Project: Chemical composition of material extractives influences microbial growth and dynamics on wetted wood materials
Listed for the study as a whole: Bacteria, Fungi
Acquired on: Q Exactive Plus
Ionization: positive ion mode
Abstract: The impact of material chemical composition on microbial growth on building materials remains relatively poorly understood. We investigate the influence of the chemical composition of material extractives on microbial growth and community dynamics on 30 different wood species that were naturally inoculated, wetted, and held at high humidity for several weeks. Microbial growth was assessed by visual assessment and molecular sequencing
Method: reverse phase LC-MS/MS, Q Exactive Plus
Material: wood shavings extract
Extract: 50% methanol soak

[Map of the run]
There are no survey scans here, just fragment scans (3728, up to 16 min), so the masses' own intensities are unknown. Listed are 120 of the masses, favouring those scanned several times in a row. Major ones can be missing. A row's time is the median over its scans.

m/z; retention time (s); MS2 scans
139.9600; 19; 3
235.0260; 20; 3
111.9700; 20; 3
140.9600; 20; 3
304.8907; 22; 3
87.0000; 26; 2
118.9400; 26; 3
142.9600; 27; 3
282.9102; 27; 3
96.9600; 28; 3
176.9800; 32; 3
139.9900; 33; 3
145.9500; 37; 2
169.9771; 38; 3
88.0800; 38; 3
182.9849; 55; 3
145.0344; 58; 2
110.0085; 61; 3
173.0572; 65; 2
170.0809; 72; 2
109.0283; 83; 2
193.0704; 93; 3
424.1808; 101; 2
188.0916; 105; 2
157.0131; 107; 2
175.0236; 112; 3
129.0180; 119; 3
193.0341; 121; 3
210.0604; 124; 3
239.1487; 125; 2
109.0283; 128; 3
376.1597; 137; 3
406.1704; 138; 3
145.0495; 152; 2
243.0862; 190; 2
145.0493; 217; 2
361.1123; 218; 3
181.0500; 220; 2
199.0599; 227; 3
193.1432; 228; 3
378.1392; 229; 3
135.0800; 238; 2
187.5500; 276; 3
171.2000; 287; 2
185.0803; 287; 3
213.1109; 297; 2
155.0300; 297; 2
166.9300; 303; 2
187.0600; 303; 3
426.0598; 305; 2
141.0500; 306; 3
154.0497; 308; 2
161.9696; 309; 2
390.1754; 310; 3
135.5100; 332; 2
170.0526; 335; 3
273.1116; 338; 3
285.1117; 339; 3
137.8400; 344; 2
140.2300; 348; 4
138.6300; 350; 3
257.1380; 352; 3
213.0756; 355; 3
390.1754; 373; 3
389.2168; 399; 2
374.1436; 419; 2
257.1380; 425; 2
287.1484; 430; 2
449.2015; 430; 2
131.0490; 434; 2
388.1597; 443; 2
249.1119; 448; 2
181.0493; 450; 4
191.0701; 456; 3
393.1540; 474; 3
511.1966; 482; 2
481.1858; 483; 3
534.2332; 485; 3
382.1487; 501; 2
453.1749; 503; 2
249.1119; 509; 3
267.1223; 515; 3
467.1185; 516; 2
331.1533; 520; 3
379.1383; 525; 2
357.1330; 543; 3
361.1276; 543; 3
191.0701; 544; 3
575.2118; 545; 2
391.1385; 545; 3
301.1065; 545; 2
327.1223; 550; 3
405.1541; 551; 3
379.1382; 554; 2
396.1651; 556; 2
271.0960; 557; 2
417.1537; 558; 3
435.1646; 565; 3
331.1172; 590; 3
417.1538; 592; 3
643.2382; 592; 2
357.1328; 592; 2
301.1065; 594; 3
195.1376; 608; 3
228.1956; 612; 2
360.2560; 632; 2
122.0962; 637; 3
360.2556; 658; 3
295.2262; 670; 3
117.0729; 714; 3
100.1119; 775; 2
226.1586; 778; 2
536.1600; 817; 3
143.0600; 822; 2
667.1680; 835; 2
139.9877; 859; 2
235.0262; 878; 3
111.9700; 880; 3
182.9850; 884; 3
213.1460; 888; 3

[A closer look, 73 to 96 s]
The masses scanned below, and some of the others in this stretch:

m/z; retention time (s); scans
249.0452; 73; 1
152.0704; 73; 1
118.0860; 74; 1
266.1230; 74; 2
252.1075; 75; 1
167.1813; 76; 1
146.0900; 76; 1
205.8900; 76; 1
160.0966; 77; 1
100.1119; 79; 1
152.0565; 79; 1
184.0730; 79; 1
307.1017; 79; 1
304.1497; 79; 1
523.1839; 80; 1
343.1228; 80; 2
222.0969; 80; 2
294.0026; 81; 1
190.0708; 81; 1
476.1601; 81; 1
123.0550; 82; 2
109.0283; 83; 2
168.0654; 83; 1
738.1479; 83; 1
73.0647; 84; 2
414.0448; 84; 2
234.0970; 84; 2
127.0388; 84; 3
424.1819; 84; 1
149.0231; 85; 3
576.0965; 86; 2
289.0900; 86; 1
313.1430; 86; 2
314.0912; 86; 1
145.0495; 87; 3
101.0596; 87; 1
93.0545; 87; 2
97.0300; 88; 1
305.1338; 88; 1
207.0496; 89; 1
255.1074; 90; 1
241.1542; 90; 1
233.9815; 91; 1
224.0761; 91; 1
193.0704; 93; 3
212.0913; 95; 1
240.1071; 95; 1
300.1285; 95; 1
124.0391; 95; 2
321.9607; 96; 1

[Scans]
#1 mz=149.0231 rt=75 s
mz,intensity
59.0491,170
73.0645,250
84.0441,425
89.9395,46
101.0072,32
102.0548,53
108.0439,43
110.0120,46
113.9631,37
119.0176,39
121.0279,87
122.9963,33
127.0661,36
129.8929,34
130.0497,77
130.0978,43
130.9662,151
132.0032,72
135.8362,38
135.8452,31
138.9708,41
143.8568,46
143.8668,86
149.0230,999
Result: Best ion formula, uncertain: C8H5O3+. This scan alone may not settle the call.

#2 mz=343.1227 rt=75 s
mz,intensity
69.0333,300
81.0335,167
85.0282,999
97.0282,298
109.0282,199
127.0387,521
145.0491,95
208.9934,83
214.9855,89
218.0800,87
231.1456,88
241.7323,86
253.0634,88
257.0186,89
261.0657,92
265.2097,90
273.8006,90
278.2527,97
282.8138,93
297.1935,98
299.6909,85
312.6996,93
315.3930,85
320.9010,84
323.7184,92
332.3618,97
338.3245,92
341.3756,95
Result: The ion is C12H23O11+. (p = 1.00).
Fragment ions:
  m/z 145.0491 C6H9O4+
  m/z 127.0387 C6H7O3+
  m/z 109.0282 C6H5O2+
  m/z 97.0282 C5H5O2+
  m/z 85.0282 C4H5O2+
  m/z 81.0335 C5H5O+
  m/z 69.0333 C4H5O+

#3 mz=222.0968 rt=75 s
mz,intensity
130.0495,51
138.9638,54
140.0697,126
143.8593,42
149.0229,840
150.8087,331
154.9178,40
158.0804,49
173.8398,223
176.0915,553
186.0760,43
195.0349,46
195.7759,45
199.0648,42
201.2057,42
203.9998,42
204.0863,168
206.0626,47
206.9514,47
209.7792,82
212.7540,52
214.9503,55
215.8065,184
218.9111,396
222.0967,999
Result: Likely formula C8H15NO6 ([M+H]+, ion C8H16NO6+). Much of the strong signal is not assigned to this ion.

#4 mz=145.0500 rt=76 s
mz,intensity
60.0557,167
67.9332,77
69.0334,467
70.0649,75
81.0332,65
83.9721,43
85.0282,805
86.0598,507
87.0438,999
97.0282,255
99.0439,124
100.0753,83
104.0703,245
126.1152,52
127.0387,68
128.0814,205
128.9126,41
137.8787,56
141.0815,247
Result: Best ion formula, uncertain: C6H9O4+. This scan alone may not settle the call. (p = 0.85).
Fragment ions:
  m/z 127.0387 C6H7O3+ (loss of H2O)
  m/z 99.0439 C5H7O2+ (loss of CH2O2)
  m/z 97.0282 C5H5O2+ (loss of CH4O2)
  m/z 87.0438 C4H7O2+ (loss of C2H2O2)
  m/z 85.0282 C4H5O2+ (loss of C2H4O2)
  m/z 81.0332 C5H5O+ (loss of CH2O2 + H2O)
  m/z 69.0334 C4H5O+ (loss of C2H4O3)

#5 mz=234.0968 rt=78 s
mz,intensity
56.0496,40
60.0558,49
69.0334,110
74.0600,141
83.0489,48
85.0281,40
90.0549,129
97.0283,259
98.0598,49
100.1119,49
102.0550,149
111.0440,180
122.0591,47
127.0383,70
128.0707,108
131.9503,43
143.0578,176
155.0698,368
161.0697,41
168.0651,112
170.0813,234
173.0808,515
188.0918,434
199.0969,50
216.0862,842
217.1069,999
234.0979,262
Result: The ion is C9H16NO6+. (p = 0.97).
Fragment ions:
  m/z 234.0979 C9H16NO6+ precursor
  m/z 216.0862 C9H14NO5+ (loss of H2O)
  m/z 188.0918 C8H14NO4+ (loss of CH2O2)
  m/z 173.0808 C8H13O4+ (loss of CH3NO2)
  m/z 170.0813 C8H12NO3+ (loss of CH2O2 + H2O)
  m/z 168.0651 C8H10NO3+
  m/z 155.0698 C8H11O3+ (loss of CH5NO3)
  m/z 128.0707 C6H10NO2+
  m/z 127.0383 C6H7O3+
  m/z 122.0591 C7H8NO+
  m/z 111.0440 C6H7O2+
  m/z 102.0550 C4H8NO2+
  m/z 100.1119 C6H14N+
  m/z 98.0598 C5H8NO+
  m/z 97.0283 C5H5O2+
  m/z 90.0549 C3H8NO2+
  m/z 85.0281 C4H5O2+
  m/z 83.0489 C5H7O+
  m/z 74.0600 C3H8NO+
  m/z 69.0334 C4H5O+
  m/z 56.0496 C3H6N+
Chance of each structure for C9H15NO6 [M+H]+:
  CC(O)C(C(=O)O)N1CC(O)CC1C(=O)O (in silico) 6%
  2-[[(1S)-1-carboxyethyl]amino]hexanedioic acid, CC(NC(CCCC(=O)O)C(=O)O)C(=O)O 4%
  none of these 90%

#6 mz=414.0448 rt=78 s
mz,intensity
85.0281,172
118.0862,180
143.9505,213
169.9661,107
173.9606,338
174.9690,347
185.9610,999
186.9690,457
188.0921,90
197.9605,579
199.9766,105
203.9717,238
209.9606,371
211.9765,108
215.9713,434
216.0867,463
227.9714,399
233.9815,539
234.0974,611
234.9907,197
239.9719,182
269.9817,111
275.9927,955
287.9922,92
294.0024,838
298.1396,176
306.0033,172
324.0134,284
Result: Reads as inorganic or metal-containing ion. (p = 0.80)

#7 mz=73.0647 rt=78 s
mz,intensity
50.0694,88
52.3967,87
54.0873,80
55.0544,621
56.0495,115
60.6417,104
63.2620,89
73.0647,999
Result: Likely formula C4H8O ([M+H]+, ion C4H9O+). (p = 0.83). Likely class: Organooxygen compounds.
Fragment ions:
  m/z 73.0647 C4H9O+ precursor
  m/z 55.0544 C4H7+ (loss of H2O)
Chance of each structure for C4H8O [M+H]+:
  2-methylpropanal, CC(C)C=O 38%
  Butanone, CCC(C)=O 12%
  Butanal, CCCC=O 8%
  none of these 42%

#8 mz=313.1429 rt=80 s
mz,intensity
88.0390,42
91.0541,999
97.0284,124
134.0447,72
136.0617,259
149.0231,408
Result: [M+H]+ of C19H20O4: Benzyl butyl phthalate, CCCCOC(=O)c1ccccc1C(=O)OCc1ccccc1, or an isomer much like it. (p = 0.94).
Fragment ions:
  m/z 149.0231 C8H5O3+
  m/z 97.0284 C5H5O2+
  m/z 91.0541 C7H7+
Chance of each structure for C19H20O4 [M+H]+:
  Benzyl butyl phthalate, CCCCOC(=O)c1ccccc1C(=O)OCc1ccccc1 46%
  none of these 54%

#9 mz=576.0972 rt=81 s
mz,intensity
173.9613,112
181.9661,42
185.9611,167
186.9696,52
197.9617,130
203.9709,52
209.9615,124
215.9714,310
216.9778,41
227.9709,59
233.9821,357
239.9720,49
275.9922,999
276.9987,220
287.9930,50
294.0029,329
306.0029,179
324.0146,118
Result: Candidate ion formulas, none certain: C17H28N3O15P2+, score 0.25.

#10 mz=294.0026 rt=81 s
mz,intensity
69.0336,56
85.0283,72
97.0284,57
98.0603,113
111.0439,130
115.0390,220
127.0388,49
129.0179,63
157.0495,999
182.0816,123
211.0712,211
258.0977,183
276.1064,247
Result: Small ions: 115.0390 C5H7O3+, 98.0603 C5H8NO+, 97.0284 C5H5O2+, 85.0283 C4H5O2+, 69.0336 C4H5O+.

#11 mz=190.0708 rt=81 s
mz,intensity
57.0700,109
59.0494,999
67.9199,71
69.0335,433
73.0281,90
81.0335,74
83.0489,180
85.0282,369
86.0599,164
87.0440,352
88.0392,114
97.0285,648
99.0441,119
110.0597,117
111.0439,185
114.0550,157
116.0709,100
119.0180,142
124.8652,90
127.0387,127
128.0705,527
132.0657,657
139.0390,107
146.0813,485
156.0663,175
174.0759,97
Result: The ion is C7H12NO5+. (p = 0.98).
Fragment ions:
  m/z 146.0813 C6H12NO3+ (loss of CO2)
  m/z 132.0657 C5H10NO3+ (loss of C2H2O2)
  m/z 128.0705 C6H10NO2+ (loss of CH2O3)
  m/z 127.0387 C6H7O3+ (loss of CH5NO2)
  m/z 116.0709 C5H10NO2+ (loss of C2H2O3)
  m/z 114.0550 C5H8NO2+ (loss of C2H4O3)
  m/z 111.0439 C6H7O2+ (loss of CH5NO3)
  m/z 110.0597 C6H8NO+ (loss of CH4O4)
  m/z 99.0441 C5H7O2+ (loss of C2H5NO3)
  m/z 97.0285 C5H5O2+ (loss of C2H7NO3)
  m/z 88.0392 C3H6NO2+
  m/z 87.0440 C4H7O2+
  m/z 86.0599 C4H8NO+
  m/z 85.0282 C4H5O2+
  m/z 83.0489 C5H7O+
  m/z 81.0335 C5H5O+
  m/z 73.0281 C3H5O2+
  m/z 69.0335 C4H5O+
  m/z 59.0494 C3H7O+
  m/z 57.0700 C4H9+

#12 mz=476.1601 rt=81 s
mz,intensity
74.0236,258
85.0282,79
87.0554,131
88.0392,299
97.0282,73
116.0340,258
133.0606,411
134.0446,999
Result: Small ions: 116.0340 C4H6NO3+, 88.0392 C3H6NO2+, 87.0554 C3H7N2O+, 85.0282 C4H5O2+, 74.0236 C2H4NO2+. Candidate ion formulas, none certain: C29H22N3O4+, score 0.08.

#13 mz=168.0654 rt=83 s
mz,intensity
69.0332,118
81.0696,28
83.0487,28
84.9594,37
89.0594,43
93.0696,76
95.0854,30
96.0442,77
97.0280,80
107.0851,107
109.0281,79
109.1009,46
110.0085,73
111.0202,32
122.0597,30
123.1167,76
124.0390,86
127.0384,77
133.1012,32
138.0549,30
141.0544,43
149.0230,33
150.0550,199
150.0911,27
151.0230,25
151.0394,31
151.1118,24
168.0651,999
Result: The ion is C8H10NO3+. (p = 0.99).
Fragment ions:
  m/z 168.0651 C8H10NO3+ precursor
  m/z 151.0394 C8H7O3+ (loss of NH3)
  m/z 150.0550 C8H8NO2+ (loss of H2O)
  m/z 141.0544 C7H9O3+ (loss of HCN)
  m/z 138.0549 C7H8NO2+ (loss of CH2O)
  m/z 127.0384 C6H7O3+ (loss of C2H3N)
  m/z 124.0390 C6H6NO2+ (loss of C2H4O)
  m/z 122.0597 C7H8NO+ (loss of CH2O2)
  m/z 109.0281 C6H5O2+ (loss of C2H5NO)
  m/z 97.0280 C5H5O2+ (loss of C3H5NO)
  m/z 96.0442 C5H6NO+ (loss of C3H4O2)
  m/z 93.0696 C7H9+ (loss of CHNO3)
  m/z 83.0487 C5H7O+ (loss of C3H3NO2)
  m/z 81.0696 C6H9+ (loss of C2HNO3)
  m/z 69.0332 C4H5O+ (loss of C4H5NO2)

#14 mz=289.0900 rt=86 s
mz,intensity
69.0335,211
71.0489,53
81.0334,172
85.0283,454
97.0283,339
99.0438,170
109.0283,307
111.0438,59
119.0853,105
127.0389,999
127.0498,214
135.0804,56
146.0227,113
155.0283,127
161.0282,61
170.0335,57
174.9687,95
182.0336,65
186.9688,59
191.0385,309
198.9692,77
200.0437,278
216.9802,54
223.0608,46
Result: Small ions: 135.0804 C9H11O+, 127.0498 C5H7N2O2+, 127.0389 C6H7O3+, 119.0853 C9H11+, 109.0283 C6H5O2+, 97.0283 C5H5O2+, 85.0283 C4H5O2+, 69.0335 C4H5O+. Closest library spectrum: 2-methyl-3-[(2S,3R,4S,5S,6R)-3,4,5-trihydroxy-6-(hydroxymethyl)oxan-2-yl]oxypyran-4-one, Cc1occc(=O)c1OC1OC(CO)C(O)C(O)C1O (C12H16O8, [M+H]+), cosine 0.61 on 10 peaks; too weak to name it.

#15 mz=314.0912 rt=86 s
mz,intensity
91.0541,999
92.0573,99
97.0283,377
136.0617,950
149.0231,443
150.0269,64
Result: [M+H]+ of C11H15N5O4S; best candidate, uncertain: 5'-Deoxy-5'-(methylsulfinyl)adenosine, C[S+]([O-])CC1OC(n2cnc3c(N)ncnc32)C(O)C1O. (p = 0.60).
Fragment ions:
  m/z 149.0231 C8H5O3+
  m/z 136.0617 C5H6N5+
  m/z 97.0283 C5H5O2+
  m/z 91.0541 C7H7+
Chance of each structure for C11H15N5O4S [M+H]+:
  5'-Deoxy-5'-(methylsulfinyl)adenosine, C[S+]([O-])CC1OC(n2cnc3c(N)ncnc32)C(O)C1O 60%
  none of these 40%

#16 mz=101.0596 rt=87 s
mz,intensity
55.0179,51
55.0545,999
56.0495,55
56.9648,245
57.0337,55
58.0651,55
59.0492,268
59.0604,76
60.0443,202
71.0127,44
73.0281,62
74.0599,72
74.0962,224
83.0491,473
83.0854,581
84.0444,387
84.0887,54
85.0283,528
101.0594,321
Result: The ion is C5H9O2+. May be an in-source fragment. (p = 1.00).
Fragment ions:
  m/z 101.0594 C5H9O2+ precursor
  m/z 85.0283 C4H5O2+ (loss of CH4)
  m/z 83.0491 C5H7O+ (loss of H2O)
  m/z 73.0281 C3H5O2+ (loss of C2H4)
  m/z 71.0127 C3H3O2+ (loss of C2H6)
  m/z 59.0492 C3H7O+ (loss of C2H2O)
  m/z 57.0337 C3H5O+ (loss of C2H4O)
  m/z 55.0545 C4H7+ (loss of CH2O2)
  m/z 55.0179 C3H3O+ (loss of C2H6O)

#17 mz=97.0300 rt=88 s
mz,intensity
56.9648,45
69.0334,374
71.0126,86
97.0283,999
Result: The ion is C5H5O2+. (p = 0.92).
Fragment ions:
  m/z 97.0283 C5H5O2+ precursor
  m/z 71.0126 C3H3O2+ (loss of C2H2)
  m/z 69.0334 C4H5O+ (loss of CO)

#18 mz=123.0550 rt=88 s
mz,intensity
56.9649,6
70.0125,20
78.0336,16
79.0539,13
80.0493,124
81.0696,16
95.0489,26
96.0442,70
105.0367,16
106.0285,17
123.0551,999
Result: [M+H]+ of C6H6N2O: Nicotinamide, NC(=O)c1cccnc1. (p = 0.92).
Fragment ions:
  m/z 123.0551 C6H7N2O+ precursor
  m/z 106.0285 C6H4NO+ (loss of NH3)
  m/z 96.0442 C5H6NO+ (loss of HCN)
  m/z 80.0493 C5H6N+ (loss of HNCO)
  m/z 78.0336 C5H4N+ (loss of CH3NO)
Chance of each structure for C6H6N2O [M+H]+:
  Nicotinamide, NC(=O)c1cccnc1 92%
  none of these 8%

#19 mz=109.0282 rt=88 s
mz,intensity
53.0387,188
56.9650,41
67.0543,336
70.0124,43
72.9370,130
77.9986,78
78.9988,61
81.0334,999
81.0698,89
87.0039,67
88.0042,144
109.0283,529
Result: The ion is C6H5O2+. (p = 0.96).
Fragment ions:
  m/z 109.0283 C6H5O2+ precursor
  m/z 81.0334 C5H5O+ (loss of CO)
  m/z 53.0387 C4H5+ (loss of C2O2)
Chance of each structure:
  1,4-benzoquinone, O=C1C=CC(=O)C=C1 as [M+H]+ 41%
  1,2-Benzoquinone, O=C1C=CC=CC1=O as [M+H]+ 16%
  Pyrogallol, Oc1cccc(O)c1O as [M+H-H2O]+ 4%
  Hydroxyquinol, Oc1ccc(O)c(O)c1 as [M+H-H2O]+ 4%
  none of these 35%

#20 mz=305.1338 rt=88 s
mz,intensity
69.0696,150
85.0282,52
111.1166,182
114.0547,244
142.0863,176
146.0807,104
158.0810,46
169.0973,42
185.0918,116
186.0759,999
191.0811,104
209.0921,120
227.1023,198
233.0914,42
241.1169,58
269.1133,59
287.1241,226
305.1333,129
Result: Formula C12H20N2O7, ion [M+H]+. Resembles Deoxymugineic acid (DMA) (N1(CCC(NCCC(O)C(=O)O)C(=O)O)CCC1C(=O)O) but not peak for peak; possibly an isomer.
Fragment ions:
  m/z 305.1333 C12H21N2O7+ precursor
  m/z 287.1241 C12H19N2O6+ (loss of H2O)
  m/z 241.1169 C11H17N2O4+ (loss of CH2O2 + H2O)
  m/z 186.0759 C8H12NO4+
  m/z 185.0918 C8H13N2O3+
  m/z 169.0973 C8H13N2O2+
  m/z 158.0810 C7H12NO3+
  m/z 146.0807 C6H12NO3+
  m/z 142.0863 C7H12NO2+
  m/z 114.0547 C5H8NO2+

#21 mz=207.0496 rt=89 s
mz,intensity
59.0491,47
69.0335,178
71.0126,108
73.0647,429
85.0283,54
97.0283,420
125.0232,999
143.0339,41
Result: Likely formula C7H10O7 ([M+H]+, ion C7H11O7+). (p = 0.97).
Fragment ions:
  m/z 143.0339 C6H7O4+ (loss of CH2O2 + H2O)
  m/z 125.0232 C6H5O3+
  m/z 97.0283 C5H5O2+
  m/z 85.0283 C4H5O2+
  m/z 73.0647 C4H9O+
  m/z 71.0126 C3H3O2+
  m/z 69.0335 C4H5O+
  m/z 59.0491 C3H7O+

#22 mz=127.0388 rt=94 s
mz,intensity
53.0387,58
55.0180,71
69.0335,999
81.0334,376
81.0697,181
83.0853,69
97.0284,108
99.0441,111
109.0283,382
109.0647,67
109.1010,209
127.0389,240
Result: The ion is C6H7O3+. (p = 0.99).
Fragment ions:
  m/z 127.0389 C6H7O3+ precursor
  m/z 109.0283 C6H5O2+ (loss of H2O)
  m/z 99.0441 C5H7O2+ (loss of CO)
  m/z 97.0284 C5H5O2+ (loss of CH2O)
  m/z 81.0334 C5H5O+ (loss of CH2O2)
  m/z 69.0335 C4H5O+ (loss of C2H2O2)
  m/z 55.0180 C3H3O+ (loss of C3H4O2)
  m/z 53.0387 C4H5+ (loss of C2H2O3)

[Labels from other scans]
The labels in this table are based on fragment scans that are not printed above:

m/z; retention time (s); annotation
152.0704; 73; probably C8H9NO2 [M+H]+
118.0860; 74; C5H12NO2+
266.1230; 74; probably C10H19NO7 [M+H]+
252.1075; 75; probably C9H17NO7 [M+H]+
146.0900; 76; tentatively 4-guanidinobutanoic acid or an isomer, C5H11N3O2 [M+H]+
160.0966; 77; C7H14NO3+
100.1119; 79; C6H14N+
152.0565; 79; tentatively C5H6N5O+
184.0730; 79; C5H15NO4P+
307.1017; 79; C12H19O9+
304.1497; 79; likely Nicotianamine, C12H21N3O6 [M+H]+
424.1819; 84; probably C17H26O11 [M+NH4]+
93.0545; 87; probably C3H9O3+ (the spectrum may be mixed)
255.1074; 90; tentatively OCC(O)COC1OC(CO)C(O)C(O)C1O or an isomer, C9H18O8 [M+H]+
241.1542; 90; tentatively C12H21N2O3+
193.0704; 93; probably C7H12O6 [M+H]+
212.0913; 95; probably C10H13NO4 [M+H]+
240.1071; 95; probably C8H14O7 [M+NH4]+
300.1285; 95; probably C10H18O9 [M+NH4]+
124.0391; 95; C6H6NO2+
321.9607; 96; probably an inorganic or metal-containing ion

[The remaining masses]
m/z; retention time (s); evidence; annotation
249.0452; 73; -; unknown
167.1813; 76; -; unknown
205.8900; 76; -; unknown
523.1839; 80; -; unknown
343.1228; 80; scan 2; C12H23O11+
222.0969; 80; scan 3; probably C8H15NO6 [M+H]+ (the spectrum may be mixed)
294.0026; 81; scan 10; unknown
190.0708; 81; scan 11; C7H12NO5+
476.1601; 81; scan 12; unknown
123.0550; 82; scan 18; Nicotinamide, C6H6N2O [M+H]+
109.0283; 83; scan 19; C6H5O2+
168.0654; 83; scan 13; C8H10NO3+
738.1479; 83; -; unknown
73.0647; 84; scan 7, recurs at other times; probably C4H8O [M+H]+ (perhaps background, or a peak's tail)
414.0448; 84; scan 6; probably an inorganic or metal-containing ion
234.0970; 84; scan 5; C9H16NO6+
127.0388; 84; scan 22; C6H7O3+
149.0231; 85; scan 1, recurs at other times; tentatively C8H5O3+ (perhaps background, or a peak's tail)
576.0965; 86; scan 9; unknown
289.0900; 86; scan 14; unknown
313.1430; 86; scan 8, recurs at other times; Benzyl butyl phthalate or an isomer, C19H20O4 [M+H]+, usually a lab contaminant (perhaps background, or a peak's tail)
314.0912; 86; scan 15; tentatively 5'-Deoxy-5'-(methylsulfinyl)adenosine, C11H15N5O4S [M+H]+
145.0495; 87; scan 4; tentatively C6H9O4+
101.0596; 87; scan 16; C5H9O2+
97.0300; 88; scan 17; C5H5O2+
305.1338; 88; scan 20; tentatively Deoxymugineic acid (DMA) or an isomer, C12H20N2O7 [M+H]+
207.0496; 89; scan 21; probably C7H10O7 [M+H]+
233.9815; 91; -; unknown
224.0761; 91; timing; probably [M+NH4]+ of the molecule that gives 207.0496 (C7H10O7)

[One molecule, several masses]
- At 89 s, 2 masses probably come from one molecule, C7H10O7: 207.0496 [M+H]+ and 224.0761 [M+NH4]+.